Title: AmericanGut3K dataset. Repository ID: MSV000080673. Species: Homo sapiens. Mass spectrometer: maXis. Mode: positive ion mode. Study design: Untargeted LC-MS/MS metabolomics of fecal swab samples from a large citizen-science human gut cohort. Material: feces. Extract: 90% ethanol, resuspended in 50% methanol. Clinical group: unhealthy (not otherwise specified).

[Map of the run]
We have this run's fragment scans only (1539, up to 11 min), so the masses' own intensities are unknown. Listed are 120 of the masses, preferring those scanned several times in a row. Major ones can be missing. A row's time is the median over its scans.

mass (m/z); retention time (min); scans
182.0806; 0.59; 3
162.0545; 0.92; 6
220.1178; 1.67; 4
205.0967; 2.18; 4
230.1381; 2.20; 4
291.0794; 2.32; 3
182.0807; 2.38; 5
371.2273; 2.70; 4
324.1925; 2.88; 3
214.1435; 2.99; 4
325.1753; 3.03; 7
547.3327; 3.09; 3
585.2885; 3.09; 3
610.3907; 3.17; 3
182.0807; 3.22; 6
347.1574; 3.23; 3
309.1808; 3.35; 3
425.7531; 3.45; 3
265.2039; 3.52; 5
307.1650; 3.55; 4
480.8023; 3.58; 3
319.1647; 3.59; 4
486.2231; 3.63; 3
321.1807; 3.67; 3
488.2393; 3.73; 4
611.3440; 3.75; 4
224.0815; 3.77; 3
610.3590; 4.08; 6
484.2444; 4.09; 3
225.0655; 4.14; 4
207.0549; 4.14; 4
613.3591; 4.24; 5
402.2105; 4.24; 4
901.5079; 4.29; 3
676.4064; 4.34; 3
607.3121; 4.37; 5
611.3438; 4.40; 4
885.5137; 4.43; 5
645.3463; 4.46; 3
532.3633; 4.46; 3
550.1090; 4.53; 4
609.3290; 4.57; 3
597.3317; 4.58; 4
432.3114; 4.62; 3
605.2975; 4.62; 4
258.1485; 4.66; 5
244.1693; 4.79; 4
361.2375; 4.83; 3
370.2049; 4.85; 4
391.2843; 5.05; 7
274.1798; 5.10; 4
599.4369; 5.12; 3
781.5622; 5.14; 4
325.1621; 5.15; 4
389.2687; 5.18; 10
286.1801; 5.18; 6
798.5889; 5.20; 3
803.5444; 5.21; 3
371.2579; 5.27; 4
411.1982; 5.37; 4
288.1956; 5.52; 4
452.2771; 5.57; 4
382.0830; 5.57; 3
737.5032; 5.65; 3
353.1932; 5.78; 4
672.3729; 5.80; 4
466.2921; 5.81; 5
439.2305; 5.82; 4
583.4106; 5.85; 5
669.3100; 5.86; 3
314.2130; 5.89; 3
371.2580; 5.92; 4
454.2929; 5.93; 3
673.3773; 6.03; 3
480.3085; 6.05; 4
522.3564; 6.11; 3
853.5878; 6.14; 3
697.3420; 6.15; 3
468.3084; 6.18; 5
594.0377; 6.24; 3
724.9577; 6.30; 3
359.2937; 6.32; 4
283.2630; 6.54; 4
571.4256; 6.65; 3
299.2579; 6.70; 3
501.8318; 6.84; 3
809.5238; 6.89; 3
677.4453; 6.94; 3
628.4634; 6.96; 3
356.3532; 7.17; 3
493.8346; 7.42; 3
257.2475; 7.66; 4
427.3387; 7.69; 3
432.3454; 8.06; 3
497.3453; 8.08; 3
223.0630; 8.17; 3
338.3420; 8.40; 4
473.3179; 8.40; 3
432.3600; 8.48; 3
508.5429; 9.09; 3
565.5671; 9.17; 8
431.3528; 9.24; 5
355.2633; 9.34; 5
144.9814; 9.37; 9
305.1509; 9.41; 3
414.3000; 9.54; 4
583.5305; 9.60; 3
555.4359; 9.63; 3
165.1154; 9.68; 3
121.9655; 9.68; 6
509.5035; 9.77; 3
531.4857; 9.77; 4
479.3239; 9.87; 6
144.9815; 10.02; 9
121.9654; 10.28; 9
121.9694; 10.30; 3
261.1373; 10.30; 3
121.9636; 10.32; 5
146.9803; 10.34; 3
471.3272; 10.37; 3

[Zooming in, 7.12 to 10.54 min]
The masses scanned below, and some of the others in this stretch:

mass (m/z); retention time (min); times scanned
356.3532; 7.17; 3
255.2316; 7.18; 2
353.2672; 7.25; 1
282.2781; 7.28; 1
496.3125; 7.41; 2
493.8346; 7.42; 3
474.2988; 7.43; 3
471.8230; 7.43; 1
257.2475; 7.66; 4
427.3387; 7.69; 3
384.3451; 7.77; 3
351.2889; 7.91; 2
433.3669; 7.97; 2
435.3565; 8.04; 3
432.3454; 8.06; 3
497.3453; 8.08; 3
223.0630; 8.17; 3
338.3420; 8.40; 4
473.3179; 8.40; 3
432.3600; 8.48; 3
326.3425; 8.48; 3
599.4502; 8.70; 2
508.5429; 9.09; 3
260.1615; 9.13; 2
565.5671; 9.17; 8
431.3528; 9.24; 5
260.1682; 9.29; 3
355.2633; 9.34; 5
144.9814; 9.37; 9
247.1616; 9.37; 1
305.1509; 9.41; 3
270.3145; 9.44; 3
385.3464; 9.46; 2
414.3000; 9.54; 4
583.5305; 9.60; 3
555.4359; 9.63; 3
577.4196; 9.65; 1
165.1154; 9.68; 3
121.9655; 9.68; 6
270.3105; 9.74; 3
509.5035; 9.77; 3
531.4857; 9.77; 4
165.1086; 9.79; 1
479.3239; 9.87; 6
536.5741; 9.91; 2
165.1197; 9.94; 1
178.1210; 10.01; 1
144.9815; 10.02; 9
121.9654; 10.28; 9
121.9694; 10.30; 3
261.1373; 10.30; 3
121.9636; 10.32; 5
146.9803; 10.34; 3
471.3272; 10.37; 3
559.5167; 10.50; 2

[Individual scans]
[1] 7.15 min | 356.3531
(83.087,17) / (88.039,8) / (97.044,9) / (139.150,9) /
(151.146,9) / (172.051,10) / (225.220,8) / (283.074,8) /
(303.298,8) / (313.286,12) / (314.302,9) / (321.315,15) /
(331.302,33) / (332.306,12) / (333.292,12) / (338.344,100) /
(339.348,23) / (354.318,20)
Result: Ion formula C22H46NO2+; adduct and structure open. A better scan would help confirm this.

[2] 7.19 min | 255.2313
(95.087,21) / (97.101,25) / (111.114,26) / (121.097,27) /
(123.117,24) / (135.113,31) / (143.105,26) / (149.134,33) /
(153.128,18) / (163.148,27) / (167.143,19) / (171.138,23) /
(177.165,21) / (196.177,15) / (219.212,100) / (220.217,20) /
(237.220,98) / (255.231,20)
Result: Ion formula C16H31O2+; adduct and structure open.

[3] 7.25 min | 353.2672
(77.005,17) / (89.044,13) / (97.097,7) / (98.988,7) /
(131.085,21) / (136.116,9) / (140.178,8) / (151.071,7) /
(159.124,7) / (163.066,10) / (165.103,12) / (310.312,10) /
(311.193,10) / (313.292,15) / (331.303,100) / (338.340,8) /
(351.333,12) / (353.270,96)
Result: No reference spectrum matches. No confident formula. Low-mass fragments fit 159.124 C6H15N4O+, 131.085 C10H11+.

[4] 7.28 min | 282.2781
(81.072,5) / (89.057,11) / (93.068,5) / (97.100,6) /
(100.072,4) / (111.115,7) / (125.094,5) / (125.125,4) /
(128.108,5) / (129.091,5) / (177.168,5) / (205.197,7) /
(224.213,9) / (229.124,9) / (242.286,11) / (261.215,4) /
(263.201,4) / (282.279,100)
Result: Ion formula C18H36NO+; adduct and structure open. A better scan would help confirm this.

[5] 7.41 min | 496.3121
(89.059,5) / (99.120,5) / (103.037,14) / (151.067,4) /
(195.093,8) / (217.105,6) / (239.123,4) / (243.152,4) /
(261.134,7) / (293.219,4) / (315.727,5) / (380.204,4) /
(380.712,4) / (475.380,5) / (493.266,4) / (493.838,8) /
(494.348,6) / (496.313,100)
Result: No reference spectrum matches. No confident formula.

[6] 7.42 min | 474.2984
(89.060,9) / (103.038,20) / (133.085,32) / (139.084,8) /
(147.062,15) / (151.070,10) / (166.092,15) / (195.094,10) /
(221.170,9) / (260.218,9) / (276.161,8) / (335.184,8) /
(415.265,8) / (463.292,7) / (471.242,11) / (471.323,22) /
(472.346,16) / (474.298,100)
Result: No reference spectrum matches. No confident formula. Low-mass fragments fit 133.085 C6H13O3+, 89.060 C4H9O2+.

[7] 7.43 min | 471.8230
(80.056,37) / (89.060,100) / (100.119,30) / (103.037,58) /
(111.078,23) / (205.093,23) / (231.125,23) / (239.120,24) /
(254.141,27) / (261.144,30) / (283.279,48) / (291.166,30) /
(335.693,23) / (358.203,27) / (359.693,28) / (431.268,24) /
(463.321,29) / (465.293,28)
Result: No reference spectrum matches. No confident formula. Low-mass fragments fit 89.060 C4H9O2+.

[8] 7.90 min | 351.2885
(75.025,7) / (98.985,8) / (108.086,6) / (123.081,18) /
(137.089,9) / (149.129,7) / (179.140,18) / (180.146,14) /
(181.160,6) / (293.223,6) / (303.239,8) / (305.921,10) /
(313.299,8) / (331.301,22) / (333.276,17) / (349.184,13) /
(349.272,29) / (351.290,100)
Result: Ion formula probably C22H39O3+.

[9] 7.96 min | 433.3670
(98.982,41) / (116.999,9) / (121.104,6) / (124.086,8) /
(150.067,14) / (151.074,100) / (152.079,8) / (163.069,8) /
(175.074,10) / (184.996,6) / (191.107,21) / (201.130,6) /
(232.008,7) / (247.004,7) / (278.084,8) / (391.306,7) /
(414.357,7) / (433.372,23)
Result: Ion formula probably C28H49O3+. (p = 0.55).
Chance of each structure for C28H48O3 [M+H]+: 13'-Hydroxy-gamma-tocopherol, Cc1c(O)cc2c(c1C)OC(C)(CCCC(C)CCCC(C)CCCC(C)CO)CC2 0.19; other 0.81
Peak formulas, by exact mass: 175.074 C11H11O2+; 151.074 C9H11O2+; 150.067 C9H10O2+•

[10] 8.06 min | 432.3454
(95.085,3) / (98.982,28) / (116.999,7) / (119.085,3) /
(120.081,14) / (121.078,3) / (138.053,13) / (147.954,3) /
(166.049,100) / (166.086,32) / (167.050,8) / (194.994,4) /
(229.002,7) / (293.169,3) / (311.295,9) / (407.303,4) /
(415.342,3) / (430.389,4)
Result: Ion formula C27H46NO3+; adduct and structure open. A better scan would help confirm this. (p = 0.96).
Peak formulas, by exact mass: 166.086 C9H12NO2+; 166.049 C8H8NO3+; 138.053 C7H8NO2+; 120.081 C8H10N+

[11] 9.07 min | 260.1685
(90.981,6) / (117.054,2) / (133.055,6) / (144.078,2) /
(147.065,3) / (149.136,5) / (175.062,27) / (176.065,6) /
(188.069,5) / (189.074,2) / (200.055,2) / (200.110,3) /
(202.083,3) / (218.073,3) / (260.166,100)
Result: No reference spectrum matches. No confident formula.

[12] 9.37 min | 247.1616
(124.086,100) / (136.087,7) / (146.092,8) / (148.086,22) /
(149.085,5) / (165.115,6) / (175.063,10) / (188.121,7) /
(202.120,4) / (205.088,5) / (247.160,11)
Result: The ion at 124.086 would be the monomer if this is a proton-bound dimer. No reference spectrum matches. No confident formula. Low-mass fragments fit 124.086 C6H10N3+.

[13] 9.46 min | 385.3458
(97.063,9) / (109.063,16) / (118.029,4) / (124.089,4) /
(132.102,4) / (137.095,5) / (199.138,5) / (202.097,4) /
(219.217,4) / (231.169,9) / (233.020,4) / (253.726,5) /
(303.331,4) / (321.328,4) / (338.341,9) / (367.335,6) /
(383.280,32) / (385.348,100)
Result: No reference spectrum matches. No confident formula. Precursor loses H2O to 367.335, CH2O2 + H2O to 321.328.

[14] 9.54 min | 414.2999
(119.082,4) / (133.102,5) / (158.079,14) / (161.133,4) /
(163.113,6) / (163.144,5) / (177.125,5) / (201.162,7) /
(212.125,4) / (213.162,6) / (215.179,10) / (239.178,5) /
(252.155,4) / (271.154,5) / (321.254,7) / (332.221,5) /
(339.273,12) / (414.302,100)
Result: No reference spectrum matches. No confident formula.

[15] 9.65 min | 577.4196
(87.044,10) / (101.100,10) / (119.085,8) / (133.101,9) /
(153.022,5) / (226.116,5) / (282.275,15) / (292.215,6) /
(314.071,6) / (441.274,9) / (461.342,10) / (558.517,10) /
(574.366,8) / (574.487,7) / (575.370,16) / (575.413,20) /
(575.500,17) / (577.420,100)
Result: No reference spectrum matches. No confident formula. Low-mass fragments fit 133.101 C10H13+, 119.085 C9H11+, 87.044 C4H7O2+.

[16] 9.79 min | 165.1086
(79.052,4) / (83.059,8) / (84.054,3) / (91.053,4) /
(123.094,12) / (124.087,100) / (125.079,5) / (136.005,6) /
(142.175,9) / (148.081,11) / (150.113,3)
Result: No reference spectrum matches. No confident formula. Precursor loses NH3 to 148.081.

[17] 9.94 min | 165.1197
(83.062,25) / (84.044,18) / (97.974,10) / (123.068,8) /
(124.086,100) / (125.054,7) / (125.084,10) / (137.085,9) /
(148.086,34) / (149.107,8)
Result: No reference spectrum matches. No confident formula.

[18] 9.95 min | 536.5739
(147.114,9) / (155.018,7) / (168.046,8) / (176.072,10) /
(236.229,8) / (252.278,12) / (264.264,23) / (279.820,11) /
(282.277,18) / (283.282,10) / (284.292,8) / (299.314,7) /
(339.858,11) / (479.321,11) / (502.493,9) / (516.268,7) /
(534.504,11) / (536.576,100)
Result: Ion formula probably C36H74NO+. A better scan would help confirm this.

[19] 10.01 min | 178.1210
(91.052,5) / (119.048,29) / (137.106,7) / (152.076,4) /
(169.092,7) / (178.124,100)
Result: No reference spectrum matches. No confident formula. Precursor loses C3H9N to 119.048. Low-mass fragments fit 119.048 C8H7O+.

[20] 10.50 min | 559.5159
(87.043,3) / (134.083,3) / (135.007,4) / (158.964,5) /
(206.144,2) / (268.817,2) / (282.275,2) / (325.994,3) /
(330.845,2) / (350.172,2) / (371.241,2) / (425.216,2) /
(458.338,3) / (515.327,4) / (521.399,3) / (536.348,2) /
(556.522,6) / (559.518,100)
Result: Ion formula probably C34H68N2NaO2+. This ion alone may not settle the call.

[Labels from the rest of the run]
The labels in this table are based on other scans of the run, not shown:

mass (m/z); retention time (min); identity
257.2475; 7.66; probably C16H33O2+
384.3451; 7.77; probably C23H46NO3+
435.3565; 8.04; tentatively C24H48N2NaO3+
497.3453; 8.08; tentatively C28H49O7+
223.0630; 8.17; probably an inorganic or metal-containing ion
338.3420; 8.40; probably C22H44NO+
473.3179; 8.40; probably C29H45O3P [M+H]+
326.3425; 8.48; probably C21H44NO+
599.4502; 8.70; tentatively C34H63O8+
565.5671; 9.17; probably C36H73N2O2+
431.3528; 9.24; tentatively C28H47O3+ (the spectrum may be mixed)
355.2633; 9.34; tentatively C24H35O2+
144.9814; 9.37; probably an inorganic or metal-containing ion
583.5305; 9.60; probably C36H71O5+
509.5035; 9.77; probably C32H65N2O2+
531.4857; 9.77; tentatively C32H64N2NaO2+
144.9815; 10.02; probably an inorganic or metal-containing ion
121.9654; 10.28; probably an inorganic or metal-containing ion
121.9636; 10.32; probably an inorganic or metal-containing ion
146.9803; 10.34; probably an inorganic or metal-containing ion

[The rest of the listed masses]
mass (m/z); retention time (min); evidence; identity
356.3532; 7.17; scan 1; probably C22H46NO2+
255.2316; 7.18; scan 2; probably C16H31O2+
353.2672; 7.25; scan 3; unknown
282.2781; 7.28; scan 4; probably C18H36NO+
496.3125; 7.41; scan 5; unknown
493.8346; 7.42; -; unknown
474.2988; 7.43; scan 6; unknown
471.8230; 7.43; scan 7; unknown
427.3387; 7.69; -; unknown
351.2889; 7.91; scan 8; tentatively C22H39O3+
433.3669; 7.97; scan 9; tentatively C28H49O3+
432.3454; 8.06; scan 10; probably C27H46NO3+
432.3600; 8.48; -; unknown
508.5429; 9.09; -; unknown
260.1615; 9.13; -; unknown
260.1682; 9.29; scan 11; unknown
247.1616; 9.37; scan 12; unknown
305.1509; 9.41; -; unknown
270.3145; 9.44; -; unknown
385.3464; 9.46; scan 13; unknown
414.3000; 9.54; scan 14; unknown
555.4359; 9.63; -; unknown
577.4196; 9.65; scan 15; unknown
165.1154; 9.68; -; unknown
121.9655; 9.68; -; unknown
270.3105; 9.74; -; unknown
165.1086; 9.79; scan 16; unknown
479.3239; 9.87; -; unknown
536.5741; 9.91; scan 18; tentatively C36H74NO+
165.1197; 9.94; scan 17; unknown
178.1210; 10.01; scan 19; unknown
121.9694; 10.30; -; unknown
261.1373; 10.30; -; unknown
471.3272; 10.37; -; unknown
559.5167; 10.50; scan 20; tentatively C34H68N2NaO2+